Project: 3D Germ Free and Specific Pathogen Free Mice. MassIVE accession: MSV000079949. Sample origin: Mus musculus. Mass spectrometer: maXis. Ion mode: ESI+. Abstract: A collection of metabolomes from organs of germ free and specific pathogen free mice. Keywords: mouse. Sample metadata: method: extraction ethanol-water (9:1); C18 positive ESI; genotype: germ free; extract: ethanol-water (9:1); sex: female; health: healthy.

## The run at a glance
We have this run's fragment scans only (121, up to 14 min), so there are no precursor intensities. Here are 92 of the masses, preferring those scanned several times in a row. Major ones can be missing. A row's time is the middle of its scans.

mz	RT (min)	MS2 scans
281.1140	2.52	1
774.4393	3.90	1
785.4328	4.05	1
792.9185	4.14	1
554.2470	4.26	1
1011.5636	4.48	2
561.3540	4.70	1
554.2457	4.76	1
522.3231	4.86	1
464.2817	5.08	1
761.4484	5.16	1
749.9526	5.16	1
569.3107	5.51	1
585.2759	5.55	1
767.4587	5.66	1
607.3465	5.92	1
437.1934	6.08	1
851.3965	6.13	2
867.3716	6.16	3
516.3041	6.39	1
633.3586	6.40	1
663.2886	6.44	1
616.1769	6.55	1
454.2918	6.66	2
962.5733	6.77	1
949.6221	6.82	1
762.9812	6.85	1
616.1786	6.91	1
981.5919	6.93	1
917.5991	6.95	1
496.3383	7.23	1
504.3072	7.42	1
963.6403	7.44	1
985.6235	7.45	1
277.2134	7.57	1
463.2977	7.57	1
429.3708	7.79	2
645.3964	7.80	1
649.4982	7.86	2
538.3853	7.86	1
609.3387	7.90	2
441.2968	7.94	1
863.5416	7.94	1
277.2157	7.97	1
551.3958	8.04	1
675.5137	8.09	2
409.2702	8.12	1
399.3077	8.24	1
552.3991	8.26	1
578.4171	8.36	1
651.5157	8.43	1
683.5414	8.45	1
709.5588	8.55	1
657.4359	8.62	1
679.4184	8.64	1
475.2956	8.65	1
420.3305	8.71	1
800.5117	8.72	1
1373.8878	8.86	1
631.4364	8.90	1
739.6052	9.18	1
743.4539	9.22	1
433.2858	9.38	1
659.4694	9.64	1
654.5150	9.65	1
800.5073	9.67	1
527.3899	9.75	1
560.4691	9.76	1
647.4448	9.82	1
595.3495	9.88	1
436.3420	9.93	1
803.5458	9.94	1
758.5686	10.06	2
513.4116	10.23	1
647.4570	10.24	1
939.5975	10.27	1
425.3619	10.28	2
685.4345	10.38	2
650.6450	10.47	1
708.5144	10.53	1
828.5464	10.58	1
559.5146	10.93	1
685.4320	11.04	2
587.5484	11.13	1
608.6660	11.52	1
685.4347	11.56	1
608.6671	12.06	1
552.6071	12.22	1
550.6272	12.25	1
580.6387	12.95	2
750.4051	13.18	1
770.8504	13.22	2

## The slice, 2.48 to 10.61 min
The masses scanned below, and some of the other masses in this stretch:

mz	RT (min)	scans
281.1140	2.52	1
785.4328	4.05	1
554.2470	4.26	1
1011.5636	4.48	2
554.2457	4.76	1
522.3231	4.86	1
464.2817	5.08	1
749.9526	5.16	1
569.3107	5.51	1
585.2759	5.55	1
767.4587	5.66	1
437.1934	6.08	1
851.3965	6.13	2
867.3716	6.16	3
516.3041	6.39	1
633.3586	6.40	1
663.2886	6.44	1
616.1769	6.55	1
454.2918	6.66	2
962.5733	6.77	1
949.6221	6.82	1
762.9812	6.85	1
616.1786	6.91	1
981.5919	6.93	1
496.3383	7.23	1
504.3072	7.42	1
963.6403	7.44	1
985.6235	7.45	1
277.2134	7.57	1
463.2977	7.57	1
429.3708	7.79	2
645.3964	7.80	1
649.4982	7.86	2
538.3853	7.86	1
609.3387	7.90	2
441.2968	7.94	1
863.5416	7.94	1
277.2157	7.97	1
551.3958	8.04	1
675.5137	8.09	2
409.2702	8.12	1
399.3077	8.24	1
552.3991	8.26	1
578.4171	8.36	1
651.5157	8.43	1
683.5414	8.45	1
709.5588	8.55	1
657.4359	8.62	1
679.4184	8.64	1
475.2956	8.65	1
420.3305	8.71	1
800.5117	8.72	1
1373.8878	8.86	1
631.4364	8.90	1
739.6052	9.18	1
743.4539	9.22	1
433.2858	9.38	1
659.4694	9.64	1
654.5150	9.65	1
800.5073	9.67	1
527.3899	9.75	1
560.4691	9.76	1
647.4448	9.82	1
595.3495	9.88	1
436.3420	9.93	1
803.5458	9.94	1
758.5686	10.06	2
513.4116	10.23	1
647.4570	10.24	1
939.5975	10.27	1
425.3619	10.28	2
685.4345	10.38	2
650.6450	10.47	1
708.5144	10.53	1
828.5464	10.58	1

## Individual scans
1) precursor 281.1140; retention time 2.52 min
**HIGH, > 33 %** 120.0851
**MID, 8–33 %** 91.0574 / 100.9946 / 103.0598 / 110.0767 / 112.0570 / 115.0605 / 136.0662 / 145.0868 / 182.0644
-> Fragments with one fitting formula: 145.0868 C7H13O3+.

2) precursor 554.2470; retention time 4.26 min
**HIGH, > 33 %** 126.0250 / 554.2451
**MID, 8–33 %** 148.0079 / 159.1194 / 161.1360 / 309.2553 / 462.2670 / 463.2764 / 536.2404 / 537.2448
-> No confident match or formula.

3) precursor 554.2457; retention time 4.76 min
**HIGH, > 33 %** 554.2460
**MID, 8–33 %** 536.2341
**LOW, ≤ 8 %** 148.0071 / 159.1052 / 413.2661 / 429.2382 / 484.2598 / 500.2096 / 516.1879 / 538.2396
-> Precursor loses H2O to 536.2341.

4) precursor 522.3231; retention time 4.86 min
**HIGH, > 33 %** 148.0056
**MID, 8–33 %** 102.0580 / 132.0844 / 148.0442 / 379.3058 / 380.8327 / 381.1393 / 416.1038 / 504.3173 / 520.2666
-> Ion formula probably C29H48NO5S+. This spectrum alone may not be enough to confirm it.
Peaks: 132.0844 C6H14NS+; 148.0056 C4H6NO3S+; 379.3058 C23H41NO3+•; 504.3173 C29H46NO4S+ (H2O lost)

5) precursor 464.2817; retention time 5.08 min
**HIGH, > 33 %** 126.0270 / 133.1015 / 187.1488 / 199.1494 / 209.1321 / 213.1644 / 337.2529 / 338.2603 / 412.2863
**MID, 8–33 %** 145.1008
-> Fragments with one fitting formula: 145.1008 C11H13+, 133.1015 C10H13+.

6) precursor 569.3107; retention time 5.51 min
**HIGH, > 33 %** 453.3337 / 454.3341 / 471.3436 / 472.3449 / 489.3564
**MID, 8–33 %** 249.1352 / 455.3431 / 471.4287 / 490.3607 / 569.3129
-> Likely formula C28H50O8S ([M+Na]+, ion C28H50NaO8S+).

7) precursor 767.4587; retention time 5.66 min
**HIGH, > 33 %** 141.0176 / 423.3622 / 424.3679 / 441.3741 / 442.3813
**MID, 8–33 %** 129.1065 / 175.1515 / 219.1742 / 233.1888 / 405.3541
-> Ion formula probably C41H67O13+.

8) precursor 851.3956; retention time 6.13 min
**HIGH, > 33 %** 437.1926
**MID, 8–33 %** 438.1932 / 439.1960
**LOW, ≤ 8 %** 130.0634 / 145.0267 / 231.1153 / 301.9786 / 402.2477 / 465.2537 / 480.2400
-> Ion formula probably C48H60NaO12+. A better scan would help confirm this.
Peaks: 145.0267 C7H6NaO2+

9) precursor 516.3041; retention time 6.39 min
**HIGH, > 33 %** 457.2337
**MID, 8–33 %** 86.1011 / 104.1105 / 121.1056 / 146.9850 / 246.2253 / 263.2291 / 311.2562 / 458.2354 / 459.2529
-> A weak lead: LPC 16:1, C24H48NO7P, [M+Na]+.

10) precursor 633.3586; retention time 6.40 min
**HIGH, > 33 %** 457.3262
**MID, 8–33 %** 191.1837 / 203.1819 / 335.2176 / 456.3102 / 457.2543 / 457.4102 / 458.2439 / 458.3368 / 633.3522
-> Likely formula C33H54O10 ([M+Na]+, ion C33H54NaO10+). A better scan would help confirm this.
Peaks: 335.2176 C18H32NaO4+; 456.3102 C25H44O7+•; 457.2543 C25H38NaO6+; 457.3262 C27H46NaO4+

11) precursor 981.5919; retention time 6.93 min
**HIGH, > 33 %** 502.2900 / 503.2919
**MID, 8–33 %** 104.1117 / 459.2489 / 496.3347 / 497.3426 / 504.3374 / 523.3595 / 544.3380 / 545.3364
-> A weak lead: LPE 18:1, C23H46NO7P, [2M+Na]+. This ion alone may not settle the call.

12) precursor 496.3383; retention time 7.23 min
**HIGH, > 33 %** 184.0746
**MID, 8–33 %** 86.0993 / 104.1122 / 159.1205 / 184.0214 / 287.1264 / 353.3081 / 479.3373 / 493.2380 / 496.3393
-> The ion is C24H51NO7P+.

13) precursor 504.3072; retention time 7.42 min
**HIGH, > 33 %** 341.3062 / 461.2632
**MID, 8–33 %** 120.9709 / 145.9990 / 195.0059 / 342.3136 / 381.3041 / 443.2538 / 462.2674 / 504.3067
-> Level 3: C23H48NO7P | [M+Na]+ | LPE 18:0 or isomer. Branching and the place of the chain on the backbone are not determined.
Peaks: 341.3062 C21H41O3+; 443.2538 C21H41NaO6P+ (C2H7NO lost); 461.2632 C21H43NaO7P+ (C2H5N lost); 504.3067 C23H48NNaO7P+ (precursor)

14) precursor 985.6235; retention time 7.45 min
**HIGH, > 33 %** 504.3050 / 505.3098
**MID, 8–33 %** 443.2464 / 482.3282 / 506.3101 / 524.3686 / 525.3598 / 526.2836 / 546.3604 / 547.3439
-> Comes out with scan 13, and the two masses fit one molecule, C23H48NO7P, as [M+Na]+ there and [2M+Na]+ here. So this ion is probably C46H96N2NaO14P2+.

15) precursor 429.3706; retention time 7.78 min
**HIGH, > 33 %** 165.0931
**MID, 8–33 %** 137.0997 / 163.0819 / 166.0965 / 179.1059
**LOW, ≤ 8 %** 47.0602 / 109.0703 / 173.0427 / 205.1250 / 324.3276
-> Ion formula probably C29H49O2+. Some main peaks are unassigned, so the spectrum may be mixed.

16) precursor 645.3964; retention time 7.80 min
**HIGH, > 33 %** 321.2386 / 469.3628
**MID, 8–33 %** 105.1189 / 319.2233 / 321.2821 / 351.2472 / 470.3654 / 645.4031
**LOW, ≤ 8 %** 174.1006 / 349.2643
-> Ion formula probably C35H58NaO9+. A better scan would help confirm this.
Peaks: 319.2233 C18H32NaO3+; 321.2386 C18H34NaO3+; 469.3628 C29H50NaO3+; 645.4031 C35H58NaO9+ (precursor)

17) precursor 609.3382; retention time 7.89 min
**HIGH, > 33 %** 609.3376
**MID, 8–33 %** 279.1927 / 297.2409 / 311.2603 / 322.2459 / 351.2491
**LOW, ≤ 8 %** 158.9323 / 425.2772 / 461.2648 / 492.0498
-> Tentatively Cc1cc(CCC(=O)OCCOCCOCCOC(=O)CCc2cc(C)c(O)c(C(C)(C)C)c2)cc(C(C)(C)C)c1O or a related isomer (C34H50O8, [M+Na]+). This ion alone may not settle the call.
Peaks: 279.1927 C15H28NaO3+; 351.2491 C19H36NaO4+; 461.2648 C28H38NaO4+; 609.3376 C34H50NaO8+ (precursor)

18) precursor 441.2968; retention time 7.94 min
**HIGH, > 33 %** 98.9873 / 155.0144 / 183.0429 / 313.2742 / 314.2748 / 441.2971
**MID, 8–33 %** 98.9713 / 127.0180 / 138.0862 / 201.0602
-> Tentatively Maxacalcitol, C=C1C(=CC=C2CCCC3(C)C2CCC3C(C)OCCC(C)(C)O)CC(O)CC1O (C26H42O4, [M+Na]+). Some main peaks are unassigned, so the spectrum may be mixed.

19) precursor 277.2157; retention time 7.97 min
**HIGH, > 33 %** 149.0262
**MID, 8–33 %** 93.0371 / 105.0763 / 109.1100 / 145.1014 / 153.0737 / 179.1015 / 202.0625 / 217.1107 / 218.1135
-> Ion formula probably C18H29O2+. Some main peaks are unassigned, so the spectrum may be mixed.

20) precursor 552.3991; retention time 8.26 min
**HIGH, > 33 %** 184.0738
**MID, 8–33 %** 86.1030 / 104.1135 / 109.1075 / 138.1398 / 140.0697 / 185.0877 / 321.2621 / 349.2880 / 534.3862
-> Ion formula probably C28H59NO7P+. A better scan would help confirm this.

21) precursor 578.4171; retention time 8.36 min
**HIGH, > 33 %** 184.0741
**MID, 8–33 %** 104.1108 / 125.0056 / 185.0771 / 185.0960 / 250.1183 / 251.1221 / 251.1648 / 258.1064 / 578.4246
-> Likely the lipid LPC 22:1 or its isomer PC O-22:1 (C30H60NO7P, [M+H]+).
Peaks: 184.0741 C5H15NO4P+; 185.0960 C13H13O+; 251.1648 C15H23O3+; 578.4246 C30H61NO7P+ (precursor)

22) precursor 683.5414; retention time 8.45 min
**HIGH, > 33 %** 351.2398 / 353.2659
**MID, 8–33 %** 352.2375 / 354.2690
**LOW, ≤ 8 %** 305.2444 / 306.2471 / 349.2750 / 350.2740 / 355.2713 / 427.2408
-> Ion formula probably C38H76NaO8+. A better scan would help confirm this.
Peaks: 305.2444 C18H34NaO2+; 349.2750 C22H37O3+; 351.2398 C17H35O7+; 353.2659 C19H38NaO4+

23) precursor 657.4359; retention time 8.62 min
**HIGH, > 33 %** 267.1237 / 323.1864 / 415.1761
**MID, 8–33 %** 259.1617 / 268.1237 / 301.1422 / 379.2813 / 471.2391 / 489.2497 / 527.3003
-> Tentatively CC(C)(C)c1cc(CCC(=O)OCC(CO)(CO)COC(=O)CCc2cc(C(C)(C)C)c(O)c(C(C)(C)C)c2)cc(C(C)(C)C)c1O (C39H60O8, [M+H]+). A better scan would help confirm this.
Ranked candidates for C39H60O8 [M+H]+: CC(C)(C)c1cc(CCC(=O)OCC(CO)(CO)COC(=O)CCc2cc(C(C)(C)C)c(O)c(C(C)(C)C)c2)cc(C(C)(C)C)c1O, p=0.57; CC(C)(C)c1cc(CCC(=O)OCC(C)(COC(=O)CCc2cc(C(C)(C)C)c(O)c(C(C)(C)C)c2)C(O)O)cc(C(C)(C)C)c1O, p=0.05; something else, p=0.38
Peaks: 267.1237 C14H19O5+; 268.1237 C21H16+•; 301.1422 C18H21O4+; 323.1864 C18H27O5+; 415.1761 C23H27O7+; 471.2391 C27H35O7+; 489.2497 C27H37O8+; 527.3003 C31H43O7+

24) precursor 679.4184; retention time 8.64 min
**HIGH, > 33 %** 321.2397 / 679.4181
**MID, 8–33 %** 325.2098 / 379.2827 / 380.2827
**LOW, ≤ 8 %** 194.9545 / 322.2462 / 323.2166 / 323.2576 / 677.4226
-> Appears at about the same time as scan 23, and together they fit one molecule, C39H60O8, as [M+H]+ there and [M+Na]+ here. Tentatively CC(C)(C)c1cc(CCC(=O)OCC(CO)(CO)COC(=O)CCc2cc(C(C)(C)C)c(O)c(C(C)(C)C)c2)cc(C(C)(C)C)c1O (C39H60O8, [M+Na]+). This ion alone may not settle the call.
Peaks: 321.2397 C18H34NaO3+; 679.4181 C39H60NaO8+ (precursor)

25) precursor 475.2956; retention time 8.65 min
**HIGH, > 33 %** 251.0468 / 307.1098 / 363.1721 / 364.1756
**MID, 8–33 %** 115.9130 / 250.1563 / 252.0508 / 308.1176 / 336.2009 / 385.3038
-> Ion formula probably C28H44O4P+. Likely class: Organic phosphoric acids and derivatives.
Peaks: 251.0468 C12H12O4P+; 307.1098 C16H20O4P+; 308.1176 C16H21O4P+•; 363.1721 C20H28O4P+

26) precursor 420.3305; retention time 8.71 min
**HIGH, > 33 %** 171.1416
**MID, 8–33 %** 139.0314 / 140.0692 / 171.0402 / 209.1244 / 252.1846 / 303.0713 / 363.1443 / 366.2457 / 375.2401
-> Ion formula probably C22H46NO6+. A better scan would help confirm this. Some main peaks are unassigned, so the spectrum may be mixed.

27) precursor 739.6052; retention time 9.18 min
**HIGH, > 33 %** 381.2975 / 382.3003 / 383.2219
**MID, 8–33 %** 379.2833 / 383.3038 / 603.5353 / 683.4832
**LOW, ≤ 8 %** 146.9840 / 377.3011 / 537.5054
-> Ion formula probably C42H84NaO8+. A better scan would help confirm this.
Peaks: 377.3011 C22H42NaO3+

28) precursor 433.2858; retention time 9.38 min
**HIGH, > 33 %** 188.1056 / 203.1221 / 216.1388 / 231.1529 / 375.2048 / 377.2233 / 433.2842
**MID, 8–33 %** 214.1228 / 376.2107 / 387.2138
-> Ion formula probably C28H37N2O2+. A better scan would help confirm this.

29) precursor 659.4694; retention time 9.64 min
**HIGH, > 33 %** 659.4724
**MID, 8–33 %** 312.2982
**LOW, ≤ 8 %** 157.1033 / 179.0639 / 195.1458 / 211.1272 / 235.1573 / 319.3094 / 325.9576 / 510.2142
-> Ion formula probably C34H68NaO10+. This ion alone may not settle the call.

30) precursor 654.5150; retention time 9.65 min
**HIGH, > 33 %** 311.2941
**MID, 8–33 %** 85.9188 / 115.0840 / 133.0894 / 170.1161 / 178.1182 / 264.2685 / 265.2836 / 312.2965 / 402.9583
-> Likely formula C34H68O10 ([M+NH4]+, ion C34H72NO10+).

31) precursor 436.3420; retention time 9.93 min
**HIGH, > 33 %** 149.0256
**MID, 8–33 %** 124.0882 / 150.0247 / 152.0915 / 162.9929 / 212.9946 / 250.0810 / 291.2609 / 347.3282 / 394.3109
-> Ion formula probably C26H46NO4+.

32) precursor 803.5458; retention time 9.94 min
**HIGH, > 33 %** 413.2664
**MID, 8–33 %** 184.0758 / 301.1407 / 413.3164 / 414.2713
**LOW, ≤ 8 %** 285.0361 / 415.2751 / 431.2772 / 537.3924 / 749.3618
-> Ion formula probably C48H76NaO8+.
Peaks: 301.1407 C16H22NaO4+

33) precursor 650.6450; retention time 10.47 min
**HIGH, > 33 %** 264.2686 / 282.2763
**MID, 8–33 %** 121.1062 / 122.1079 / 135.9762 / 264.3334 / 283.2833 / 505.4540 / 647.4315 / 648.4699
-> A weak lead: Cer 42:1;O2, C42H83NO3, [M+H]+. Some main peaks are unassigned, so the spectrum may be mixed.

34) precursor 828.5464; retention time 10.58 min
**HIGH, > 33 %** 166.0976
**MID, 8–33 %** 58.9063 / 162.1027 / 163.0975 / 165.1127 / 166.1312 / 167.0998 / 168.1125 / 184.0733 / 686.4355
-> Ion formula probably C46H80NNaO8P+. This ion alone may not settle the call.

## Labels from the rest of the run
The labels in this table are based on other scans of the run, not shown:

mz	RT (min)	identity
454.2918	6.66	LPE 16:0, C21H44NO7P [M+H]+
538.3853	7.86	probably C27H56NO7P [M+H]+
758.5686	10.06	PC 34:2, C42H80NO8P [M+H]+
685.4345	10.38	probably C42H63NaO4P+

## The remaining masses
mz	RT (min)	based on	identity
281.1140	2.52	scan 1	unknown
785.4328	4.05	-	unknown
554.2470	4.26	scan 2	unknown
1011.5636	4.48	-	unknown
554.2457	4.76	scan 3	unknown
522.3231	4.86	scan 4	tentatively C29H48NO5S+
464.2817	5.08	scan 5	unknown
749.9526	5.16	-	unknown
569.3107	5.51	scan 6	probably C28H50O8S [M+Na]+
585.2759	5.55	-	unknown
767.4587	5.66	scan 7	tentatively C41H67O13+
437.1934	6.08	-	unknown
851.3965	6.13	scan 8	tentatively C48H60NaO12+
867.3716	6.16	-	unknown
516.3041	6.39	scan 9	tentatively LPC 16:1, C24H48NO7P [M+Na]+
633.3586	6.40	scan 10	probably C33H54O10 [M+Na]+
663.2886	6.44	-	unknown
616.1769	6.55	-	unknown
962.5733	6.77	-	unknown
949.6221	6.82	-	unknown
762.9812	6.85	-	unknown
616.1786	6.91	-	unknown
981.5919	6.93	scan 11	tentatively LPE 18:1, C23H46NO7P [2M+Na]+
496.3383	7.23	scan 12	probably C24H51NO7P+
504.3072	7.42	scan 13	tentatively LPE 18:0 or an isomer, C23H48NO7P [M+Na]+
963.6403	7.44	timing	probably [2M+H]+ of the molecule that gives 504.3072 (tentatively LPE 18:0 or an isomer)
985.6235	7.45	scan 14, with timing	probably [2M+Na]+ of the molecule that gives 504.3072 (tentatively LPE 18:0 or an isomer)
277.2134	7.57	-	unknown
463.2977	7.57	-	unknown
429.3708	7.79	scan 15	tentatively C29H49O2+ (the spectrum may be mixed)
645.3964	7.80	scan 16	tentatively C35H58NaO9+
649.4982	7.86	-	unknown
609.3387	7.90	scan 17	tentatively Cc1cc(CCC(=O)OCCOCCOCCOC(=O)CCc2cc(C)c(O)c(C(C)(C)C)c2)cc(C(C)(C)C)c1O or an isomer, C34H50O8 [M+Na]+, usually a lab contaminant
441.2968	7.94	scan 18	tentatively Maxacalcitol, C26H42O4 [M+Na]+ (the spectrum may be mixed)
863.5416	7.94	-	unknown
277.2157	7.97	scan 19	tentatively C18H29O2+ (the spectrum may be mixed)
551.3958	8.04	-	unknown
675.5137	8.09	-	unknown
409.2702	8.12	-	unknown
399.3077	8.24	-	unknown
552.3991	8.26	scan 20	tentatively C28H59NO7P+
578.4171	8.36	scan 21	likely LPC 22:1 or its isomer PC O-22:1, C30H60NO7P [M+H]+, often an added standard
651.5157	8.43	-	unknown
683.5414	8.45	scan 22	tentatively C38H76NaO8+
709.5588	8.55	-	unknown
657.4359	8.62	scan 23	tentatively CC(C)(C)c1cc(CCC(=O)OCC(CO)(CO)COC(=O)CCc2cc(C(C)(C)C)c(O)c(C(C)(C)C)c2)cc(C(C)(C)C)c1O, C39H60O8 [M+H]+, usually a lab contaminant
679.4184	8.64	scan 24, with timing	probably [M+Na]+ of the molecule that gives 657.4359 (C39H60O8), usually a lab contaminant
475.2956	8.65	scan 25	tentatively C28H44O4P+
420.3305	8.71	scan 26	tentatively C22H46NO6+ (the spectrum may be mixed)
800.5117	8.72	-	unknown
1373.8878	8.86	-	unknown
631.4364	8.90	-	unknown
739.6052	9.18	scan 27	tentatively C42H84NaO8+
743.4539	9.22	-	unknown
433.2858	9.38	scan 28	tentatively C28H37N2O2+
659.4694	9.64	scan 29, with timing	probably [M+Na]+ of the molecule that gives 654.5150 (C34H68O10)
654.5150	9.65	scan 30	probably C34H68O10 [M+NH4]+
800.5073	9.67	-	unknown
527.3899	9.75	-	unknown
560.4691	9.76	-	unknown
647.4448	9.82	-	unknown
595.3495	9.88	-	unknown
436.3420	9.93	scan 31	tentatively C26H46NO4+
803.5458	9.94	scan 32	tentatively C48H76NaO8+
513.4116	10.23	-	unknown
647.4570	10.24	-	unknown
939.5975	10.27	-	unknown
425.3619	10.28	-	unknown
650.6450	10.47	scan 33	tentatively Cer 42:1;O2, C42H83NO3 [M+H]+ (the spectrum may be mixed)
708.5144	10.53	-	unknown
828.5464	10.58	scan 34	tentatively C46H80NNaO8P+

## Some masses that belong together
- At 7.42 min, 3 masses probably come from one molecule, tentatively LPE 18:0 or an isomer (C23H48NO7P): 504.3072 [M+Na]+, 963.6403 [2M+H]+ and 985.6235 [2M+Na]+.
- At 8.62 min, 2 masses probably come from one molecule, tentatively CC(C)(C)c1cc(CCC(=O)OCC(CO)(CO)COC(=O)CCc2cc(C(C)(C)C)c(O)c(C(C)(C)C)c2)cc(C(C)(C)C)c1O (C39H60O8), usually a lab contaminant: 657.4359 [M+H]+ and 679.4184 [M+Na]+.
- At 9.65 min, 2 masses probably come from one molecule, C34H68O10: 654.5150 [M+NH4]+ and 659.4694 [M+Na]+.